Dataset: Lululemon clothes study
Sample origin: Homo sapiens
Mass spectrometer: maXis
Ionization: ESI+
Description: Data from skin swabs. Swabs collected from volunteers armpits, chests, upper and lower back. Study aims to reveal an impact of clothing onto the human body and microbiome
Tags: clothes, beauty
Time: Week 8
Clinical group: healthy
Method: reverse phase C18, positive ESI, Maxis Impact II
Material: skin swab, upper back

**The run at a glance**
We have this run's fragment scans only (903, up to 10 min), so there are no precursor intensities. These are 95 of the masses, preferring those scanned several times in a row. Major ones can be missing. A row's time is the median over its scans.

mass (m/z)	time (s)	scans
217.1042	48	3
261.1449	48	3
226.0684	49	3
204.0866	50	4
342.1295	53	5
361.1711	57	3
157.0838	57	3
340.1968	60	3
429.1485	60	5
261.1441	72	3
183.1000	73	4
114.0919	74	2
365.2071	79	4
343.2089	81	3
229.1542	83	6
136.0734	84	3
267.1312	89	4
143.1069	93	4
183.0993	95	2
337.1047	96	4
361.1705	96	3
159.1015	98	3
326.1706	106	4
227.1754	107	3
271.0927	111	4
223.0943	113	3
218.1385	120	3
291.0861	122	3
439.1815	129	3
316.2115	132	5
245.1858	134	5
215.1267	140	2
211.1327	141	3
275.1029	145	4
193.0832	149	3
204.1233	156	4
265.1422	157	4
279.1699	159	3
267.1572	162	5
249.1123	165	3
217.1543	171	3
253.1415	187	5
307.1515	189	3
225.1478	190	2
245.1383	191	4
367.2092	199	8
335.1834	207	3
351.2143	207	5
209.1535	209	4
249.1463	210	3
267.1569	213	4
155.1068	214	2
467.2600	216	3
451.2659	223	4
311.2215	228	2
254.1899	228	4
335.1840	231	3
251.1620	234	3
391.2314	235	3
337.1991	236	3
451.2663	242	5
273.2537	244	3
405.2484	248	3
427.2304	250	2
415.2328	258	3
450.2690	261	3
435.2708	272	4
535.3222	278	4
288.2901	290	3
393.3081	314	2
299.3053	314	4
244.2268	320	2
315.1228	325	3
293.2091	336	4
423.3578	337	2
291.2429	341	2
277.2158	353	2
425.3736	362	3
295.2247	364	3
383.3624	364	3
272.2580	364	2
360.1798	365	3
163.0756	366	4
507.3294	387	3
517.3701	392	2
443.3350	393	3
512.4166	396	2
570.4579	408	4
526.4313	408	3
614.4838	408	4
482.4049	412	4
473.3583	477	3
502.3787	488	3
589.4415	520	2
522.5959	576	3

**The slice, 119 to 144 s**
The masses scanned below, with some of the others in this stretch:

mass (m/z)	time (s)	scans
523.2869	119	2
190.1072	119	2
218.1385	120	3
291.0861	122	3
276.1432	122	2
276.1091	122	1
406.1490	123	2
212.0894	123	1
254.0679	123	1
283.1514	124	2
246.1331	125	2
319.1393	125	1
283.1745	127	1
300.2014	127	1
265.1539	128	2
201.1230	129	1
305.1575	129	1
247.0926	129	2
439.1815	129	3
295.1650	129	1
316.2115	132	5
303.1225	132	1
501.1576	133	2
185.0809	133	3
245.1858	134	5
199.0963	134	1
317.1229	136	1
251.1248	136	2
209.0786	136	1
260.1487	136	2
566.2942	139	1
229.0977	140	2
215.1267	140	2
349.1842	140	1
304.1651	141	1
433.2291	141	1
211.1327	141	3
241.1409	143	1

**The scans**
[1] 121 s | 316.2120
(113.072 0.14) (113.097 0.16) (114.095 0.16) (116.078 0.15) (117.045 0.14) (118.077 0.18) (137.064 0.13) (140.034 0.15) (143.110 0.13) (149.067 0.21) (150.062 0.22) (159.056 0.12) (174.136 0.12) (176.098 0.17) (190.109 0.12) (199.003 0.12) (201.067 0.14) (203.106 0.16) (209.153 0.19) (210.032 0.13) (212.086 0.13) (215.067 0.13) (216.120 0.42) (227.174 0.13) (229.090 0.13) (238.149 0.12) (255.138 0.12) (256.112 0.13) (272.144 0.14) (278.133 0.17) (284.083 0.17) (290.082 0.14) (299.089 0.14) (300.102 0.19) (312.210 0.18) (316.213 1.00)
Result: Ion formula probably C16H30NO5+. This scan alone may not settle the call. Some main peaks are unassigned, so the spectrum may be mixed.

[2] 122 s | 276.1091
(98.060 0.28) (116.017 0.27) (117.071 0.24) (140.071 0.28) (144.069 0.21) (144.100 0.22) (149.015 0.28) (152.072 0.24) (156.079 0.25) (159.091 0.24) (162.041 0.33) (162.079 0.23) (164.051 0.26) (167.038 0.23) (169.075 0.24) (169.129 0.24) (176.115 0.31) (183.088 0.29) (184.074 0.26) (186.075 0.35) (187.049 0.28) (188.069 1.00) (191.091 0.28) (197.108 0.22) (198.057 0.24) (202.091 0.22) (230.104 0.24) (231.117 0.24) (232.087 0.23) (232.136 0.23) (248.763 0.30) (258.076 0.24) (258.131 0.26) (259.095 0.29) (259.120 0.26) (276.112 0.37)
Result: Precursor loses CH2O2 to 230.104, C5H8O4 to 144.069. No formula scored well. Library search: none.

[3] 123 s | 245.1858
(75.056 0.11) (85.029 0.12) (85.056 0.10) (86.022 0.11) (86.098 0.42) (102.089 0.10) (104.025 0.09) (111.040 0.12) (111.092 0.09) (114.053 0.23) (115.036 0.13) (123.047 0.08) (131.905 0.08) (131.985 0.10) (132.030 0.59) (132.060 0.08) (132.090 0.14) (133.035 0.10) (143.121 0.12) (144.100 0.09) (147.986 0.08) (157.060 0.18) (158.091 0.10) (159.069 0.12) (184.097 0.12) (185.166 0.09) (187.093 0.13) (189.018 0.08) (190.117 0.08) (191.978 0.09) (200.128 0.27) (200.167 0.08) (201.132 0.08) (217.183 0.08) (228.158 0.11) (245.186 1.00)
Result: Ion formula probably C12H25N2O3+. This scan alone may not settle the call.

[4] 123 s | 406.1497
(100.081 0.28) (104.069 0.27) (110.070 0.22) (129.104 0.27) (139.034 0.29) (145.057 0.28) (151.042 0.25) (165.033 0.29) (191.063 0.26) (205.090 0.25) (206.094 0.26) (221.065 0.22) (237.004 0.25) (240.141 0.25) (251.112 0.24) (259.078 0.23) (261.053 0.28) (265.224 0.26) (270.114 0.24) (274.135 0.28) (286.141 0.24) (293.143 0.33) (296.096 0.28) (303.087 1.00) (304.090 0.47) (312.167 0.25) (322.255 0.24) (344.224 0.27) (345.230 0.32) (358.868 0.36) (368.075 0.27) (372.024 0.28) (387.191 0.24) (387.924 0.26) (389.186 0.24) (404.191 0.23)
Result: Low-mass fragments fit 129.104 C6H13N2O+, 104.069 C4H10NO2+. No formula scored well. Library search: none.

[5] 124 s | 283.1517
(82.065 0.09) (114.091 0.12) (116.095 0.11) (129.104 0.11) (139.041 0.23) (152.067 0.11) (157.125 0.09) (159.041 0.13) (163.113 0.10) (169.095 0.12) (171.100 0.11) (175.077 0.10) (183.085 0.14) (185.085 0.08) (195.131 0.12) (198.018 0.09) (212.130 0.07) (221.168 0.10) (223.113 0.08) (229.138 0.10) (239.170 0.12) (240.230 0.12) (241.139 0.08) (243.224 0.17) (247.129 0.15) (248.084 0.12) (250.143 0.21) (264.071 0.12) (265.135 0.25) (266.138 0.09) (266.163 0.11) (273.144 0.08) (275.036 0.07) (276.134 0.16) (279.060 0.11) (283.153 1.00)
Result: Precursor loses 2 H2O to 247.129. Low-mass fragments fit 129.104 C6H13N2O+. No formula scored well. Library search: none.

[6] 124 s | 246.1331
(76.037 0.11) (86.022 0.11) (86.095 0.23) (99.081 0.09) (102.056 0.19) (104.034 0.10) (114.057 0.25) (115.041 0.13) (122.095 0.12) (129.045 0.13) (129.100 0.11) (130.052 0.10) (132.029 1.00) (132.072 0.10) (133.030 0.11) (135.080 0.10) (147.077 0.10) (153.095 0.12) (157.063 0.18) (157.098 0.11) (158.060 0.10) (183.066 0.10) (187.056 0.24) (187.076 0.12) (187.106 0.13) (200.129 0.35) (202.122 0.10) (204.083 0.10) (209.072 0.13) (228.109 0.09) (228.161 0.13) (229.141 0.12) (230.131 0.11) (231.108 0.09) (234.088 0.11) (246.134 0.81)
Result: Ion formula probably C11H20NO5+. (p = 0.57).
Peak formulas, by exact mass: 86.022: C3H4NO2+ loss of C8H16O3; 86.095: C5H12N+ loss of C6H8O5; 99.081: C6H11O+ loss of C5H9NO4; 102.056: C4H8NO2+ loss of C7H12O3; 104.034: C3H6NO3+ loss of C8H14O2; 114.057: C5H8NO2+ loss of C6H12O3; 130.052: C5H8NO3+ loss of C6H12O2; 132.029: C4H6NO4+ loss of C7H14O; 135.080: C9H11O+; 158.060: C10H8NO+; 183.066: C9H11O4+; 200.129: C10H18NO3+ loss of CH2O2; 246.134: C11H20NO5+ (precursor)

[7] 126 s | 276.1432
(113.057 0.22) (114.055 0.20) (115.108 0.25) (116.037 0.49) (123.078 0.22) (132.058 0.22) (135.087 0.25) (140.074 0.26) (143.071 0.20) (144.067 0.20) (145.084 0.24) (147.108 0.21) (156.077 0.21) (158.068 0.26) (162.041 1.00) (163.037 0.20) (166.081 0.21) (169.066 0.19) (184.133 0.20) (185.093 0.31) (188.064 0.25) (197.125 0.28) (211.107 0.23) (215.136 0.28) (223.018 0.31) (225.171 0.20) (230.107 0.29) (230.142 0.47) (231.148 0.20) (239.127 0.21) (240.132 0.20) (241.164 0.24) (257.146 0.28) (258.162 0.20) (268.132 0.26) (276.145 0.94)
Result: Ion formula probably C12H22NO6+. This scan alone may not settle the call. Some main peaks are unassigned, so the spectrum may be mixed.

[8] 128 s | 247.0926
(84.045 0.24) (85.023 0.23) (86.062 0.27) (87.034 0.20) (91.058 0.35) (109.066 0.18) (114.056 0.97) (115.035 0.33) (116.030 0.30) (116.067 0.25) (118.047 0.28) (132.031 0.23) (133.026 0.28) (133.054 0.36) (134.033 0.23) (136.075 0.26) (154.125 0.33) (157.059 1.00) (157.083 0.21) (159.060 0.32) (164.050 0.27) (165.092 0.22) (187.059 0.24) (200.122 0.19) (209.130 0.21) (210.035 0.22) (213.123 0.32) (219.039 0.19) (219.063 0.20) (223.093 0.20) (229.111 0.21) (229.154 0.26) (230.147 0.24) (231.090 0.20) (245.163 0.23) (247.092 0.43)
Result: Precursor loses C2H4 to 219.063. Low-mass fragments fit 114.056 C5H8NO2+, 86.062 C4H8NO+, 84.045 C4H6NO+. Often a marker: 84.045 (glutamate or glutamine fragment); isomers are possible. No formula scored well. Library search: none.

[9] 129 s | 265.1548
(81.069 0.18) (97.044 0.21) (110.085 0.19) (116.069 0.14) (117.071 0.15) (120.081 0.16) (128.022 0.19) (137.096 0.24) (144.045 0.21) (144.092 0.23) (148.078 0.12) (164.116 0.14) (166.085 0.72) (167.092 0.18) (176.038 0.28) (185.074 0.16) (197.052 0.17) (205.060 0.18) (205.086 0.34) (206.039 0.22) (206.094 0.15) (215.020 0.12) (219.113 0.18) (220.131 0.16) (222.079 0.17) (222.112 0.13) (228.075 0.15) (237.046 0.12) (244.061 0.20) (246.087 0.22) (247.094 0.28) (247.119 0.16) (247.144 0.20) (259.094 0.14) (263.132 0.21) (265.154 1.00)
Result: Ion formula probably C14H21N2O3+. This scan alone may not settle the call. (p = 0.76).
Peak formulas, by exact mass: 81.069: C6H9+ loss of C8H12N2O3; 116.069: C5H10NO2+ loss of C9H11NO; 117.071: C9H9+ loss of C5H12N2O3; 120.081: C8H10N+ loss of C6H11NO3; 137.096: C9H13O+ loss of C5H8N2O2; 144.045: C9H6NO+; 166.085: C9H12NO2+ loss of C5H9NO; 205.086: C12H13O3+ loss of C2H8N2; 219.113: C12H15N2O2+ loss of C2H6O; 220.131: C13H18NO2+ loss of CH3NO; 222.112: C12H16NO3+ loss of C2H5N; 247.144: C14H19N2O2+ loss of H2O; 265.154: C14H21N2O3+ (precursor)

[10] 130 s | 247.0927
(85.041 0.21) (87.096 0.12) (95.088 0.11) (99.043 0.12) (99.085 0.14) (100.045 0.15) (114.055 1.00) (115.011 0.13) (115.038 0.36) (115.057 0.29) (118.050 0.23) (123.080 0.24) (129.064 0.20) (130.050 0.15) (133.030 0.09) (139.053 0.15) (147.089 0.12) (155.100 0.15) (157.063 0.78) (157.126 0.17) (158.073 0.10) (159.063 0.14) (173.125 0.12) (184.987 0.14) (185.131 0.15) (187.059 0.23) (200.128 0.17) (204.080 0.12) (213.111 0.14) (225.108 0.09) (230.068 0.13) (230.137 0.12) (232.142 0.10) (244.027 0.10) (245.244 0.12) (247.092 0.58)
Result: Precursor loses NH3 to 230.068, C5H7NO3 to 118.050, C6H10O5 to 85.041. Formula candidates: C9H15N2O6+, score 0.52. The first would be C9H14N2O6 as [M+H]+. Assuming C9H15N2O6+: peaks explained: 230.068 C9H12NO6+, 187.059 C8H11O5+, 157.063 C6H9N2O3+, 133.030 C8H5O2+, 130.050 C5H8NO3+, 129.064 C5H9N2O2+, 123.080 C8H11O+, 118.050 C4H8NO3+, 115.038 C5H7O3+, 114.055 C5H8NO2+, 99.043 C5H7O2+, 85.041 C3H5N2O+. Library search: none.

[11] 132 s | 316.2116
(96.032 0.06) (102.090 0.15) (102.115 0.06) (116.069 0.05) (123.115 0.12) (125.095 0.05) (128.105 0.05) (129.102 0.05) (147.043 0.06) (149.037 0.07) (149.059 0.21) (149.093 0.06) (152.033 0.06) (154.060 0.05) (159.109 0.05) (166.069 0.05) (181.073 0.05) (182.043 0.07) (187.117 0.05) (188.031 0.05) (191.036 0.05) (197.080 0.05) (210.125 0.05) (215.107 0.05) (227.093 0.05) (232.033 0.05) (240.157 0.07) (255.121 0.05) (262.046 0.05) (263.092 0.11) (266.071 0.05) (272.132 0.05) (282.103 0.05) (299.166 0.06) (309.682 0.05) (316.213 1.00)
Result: Ion formula C16H30NO5+; adduct and structure open. This scan alone may not settle the call.

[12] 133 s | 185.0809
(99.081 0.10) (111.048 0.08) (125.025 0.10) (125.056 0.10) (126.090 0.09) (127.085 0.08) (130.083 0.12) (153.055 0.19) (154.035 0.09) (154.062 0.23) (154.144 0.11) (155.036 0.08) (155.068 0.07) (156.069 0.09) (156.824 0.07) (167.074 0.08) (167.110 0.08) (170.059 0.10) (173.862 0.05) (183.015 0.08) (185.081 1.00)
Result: C9H13O4+; most likely C9H12O4 as [M+H]+. No structure assigned.

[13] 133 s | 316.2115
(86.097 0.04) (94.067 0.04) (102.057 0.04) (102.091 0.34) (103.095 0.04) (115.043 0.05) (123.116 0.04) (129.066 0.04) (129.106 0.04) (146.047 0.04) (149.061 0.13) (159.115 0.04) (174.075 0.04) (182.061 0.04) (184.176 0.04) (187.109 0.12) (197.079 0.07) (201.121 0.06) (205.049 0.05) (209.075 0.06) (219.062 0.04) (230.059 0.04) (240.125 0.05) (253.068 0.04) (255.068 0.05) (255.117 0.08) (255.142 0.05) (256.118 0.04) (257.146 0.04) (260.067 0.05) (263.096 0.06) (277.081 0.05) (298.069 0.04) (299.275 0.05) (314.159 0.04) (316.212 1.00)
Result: Ion formula probably C16H30NO5+. This scan alone may not settle the call.

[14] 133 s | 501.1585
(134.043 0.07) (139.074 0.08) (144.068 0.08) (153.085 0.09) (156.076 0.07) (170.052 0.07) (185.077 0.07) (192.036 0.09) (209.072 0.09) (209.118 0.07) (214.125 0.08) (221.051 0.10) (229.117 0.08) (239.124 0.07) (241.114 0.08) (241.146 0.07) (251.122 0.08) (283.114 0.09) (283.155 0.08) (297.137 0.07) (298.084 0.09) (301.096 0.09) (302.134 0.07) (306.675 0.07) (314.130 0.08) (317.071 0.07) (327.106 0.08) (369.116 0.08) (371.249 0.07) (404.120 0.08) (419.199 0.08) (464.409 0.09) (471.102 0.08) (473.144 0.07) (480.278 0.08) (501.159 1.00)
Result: Ion formula probably C20H30NaO13+. Another ion of the same compound would help confirm this.

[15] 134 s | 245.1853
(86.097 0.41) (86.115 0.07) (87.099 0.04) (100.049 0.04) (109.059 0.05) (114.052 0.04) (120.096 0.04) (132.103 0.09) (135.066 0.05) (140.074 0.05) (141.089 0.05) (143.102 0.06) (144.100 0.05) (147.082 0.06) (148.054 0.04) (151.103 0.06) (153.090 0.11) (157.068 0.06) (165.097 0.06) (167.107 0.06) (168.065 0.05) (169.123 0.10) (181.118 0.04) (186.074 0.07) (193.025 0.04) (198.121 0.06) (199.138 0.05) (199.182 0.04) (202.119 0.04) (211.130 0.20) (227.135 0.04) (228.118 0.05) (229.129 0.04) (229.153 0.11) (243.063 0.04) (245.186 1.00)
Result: Ion formula C12H25N2O3+; adduct and structure open. This scan alone may not settle the call.

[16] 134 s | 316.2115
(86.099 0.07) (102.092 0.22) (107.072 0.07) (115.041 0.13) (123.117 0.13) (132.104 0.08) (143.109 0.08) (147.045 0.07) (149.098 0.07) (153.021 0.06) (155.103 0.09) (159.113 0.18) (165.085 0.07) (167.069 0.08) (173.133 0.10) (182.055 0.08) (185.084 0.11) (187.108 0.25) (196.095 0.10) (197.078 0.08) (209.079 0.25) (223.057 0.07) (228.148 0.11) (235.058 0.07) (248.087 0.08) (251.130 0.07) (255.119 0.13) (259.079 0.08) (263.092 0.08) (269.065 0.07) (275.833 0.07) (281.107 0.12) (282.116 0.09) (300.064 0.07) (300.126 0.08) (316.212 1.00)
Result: Ion formula probably C16H30NO5+. This scan alone may not settle the call.

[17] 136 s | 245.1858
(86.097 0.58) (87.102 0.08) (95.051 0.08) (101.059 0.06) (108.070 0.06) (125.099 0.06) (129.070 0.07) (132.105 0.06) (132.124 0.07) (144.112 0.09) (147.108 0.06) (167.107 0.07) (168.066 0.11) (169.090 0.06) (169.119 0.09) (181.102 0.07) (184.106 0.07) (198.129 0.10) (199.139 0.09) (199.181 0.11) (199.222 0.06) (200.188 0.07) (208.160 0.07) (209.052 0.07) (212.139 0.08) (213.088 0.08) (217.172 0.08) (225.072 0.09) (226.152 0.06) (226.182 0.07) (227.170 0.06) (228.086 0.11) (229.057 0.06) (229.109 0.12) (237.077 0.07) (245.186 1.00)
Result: Ion formula probably C12H25N2O3+.

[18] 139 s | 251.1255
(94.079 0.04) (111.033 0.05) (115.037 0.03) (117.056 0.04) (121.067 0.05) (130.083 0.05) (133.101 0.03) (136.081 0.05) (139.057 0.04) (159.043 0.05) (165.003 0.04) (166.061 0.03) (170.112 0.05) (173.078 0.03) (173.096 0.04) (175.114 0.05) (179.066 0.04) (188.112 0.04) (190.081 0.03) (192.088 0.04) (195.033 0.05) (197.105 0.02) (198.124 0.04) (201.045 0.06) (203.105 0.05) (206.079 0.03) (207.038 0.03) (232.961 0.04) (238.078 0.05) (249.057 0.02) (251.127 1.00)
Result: Ion formula probably C12H20NaO4+. This scan alone may not settle the call.

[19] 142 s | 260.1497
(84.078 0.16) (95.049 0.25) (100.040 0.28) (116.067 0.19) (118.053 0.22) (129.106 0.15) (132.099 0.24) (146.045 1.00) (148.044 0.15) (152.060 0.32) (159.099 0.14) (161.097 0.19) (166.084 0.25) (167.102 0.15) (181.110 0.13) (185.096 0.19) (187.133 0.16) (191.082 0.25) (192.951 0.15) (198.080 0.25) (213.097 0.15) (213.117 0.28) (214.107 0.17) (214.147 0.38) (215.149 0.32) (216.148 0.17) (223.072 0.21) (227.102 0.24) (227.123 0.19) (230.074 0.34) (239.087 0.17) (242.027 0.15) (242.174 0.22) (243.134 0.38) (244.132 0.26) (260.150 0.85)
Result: Ion formula probably C12H22NO5+. This scan alone may not settle the call. Some main peaks are unassigned, so the spectrum may be mixed.

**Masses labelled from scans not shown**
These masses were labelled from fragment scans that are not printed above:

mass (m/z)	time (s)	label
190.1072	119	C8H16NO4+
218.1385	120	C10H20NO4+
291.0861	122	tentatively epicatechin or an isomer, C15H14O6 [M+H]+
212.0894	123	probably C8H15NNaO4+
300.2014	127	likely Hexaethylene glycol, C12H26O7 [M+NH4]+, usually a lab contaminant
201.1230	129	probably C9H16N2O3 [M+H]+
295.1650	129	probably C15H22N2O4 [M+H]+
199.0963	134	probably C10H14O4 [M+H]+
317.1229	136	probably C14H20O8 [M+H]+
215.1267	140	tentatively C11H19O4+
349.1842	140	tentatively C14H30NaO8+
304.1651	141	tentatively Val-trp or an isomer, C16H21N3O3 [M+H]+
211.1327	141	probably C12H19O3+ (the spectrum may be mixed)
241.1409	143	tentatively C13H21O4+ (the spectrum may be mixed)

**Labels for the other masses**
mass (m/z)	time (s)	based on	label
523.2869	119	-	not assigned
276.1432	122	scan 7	tentatively C12H22NO6+ (the spectrum may be mixed)
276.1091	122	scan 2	not assigned
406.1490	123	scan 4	not assigned
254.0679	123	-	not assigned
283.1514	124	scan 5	not assigned
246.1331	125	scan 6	tentatively C11H20NO5+
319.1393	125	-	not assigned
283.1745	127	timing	probably [M+H]+ of the molecule that gives 300.2014 (likely Hexaethylene glycol), usually a lab contaminant
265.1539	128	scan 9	tentatively C14H21N2O3+
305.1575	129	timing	probably [M+Na]+ of the molecule that gives 300.2014 (likely Hexaethylene glycol), usually a lab contaminant
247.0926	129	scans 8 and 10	not assigned
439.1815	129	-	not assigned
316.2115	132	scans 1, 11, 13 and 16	tentatively C16H30NO5+ (the spectrum may be mixed)
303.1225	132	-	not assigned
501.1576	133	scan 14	tentatively C20H30NaO13+
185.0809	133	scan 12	probably C9H12O4 [M+H]+
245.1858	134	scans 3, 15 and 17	tentatively C12H25N2O3+
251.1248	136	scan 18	tentatively C12H20NaO4+
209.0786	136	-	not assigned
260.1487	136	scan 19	tentatively C12H22NO5+ (the spectrum may be mixed)
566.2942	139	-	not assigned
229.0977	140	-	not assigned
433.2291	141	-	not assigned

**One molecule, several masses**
- At 127 s, 3 masses probably come from one molecule, likely Hexaethylene glycol (C12H26O7), usually a lab contaminant: 300.2014 [M+NH4]+, 283.1745 [M+H]+ and 305.1575 [M+Na]+.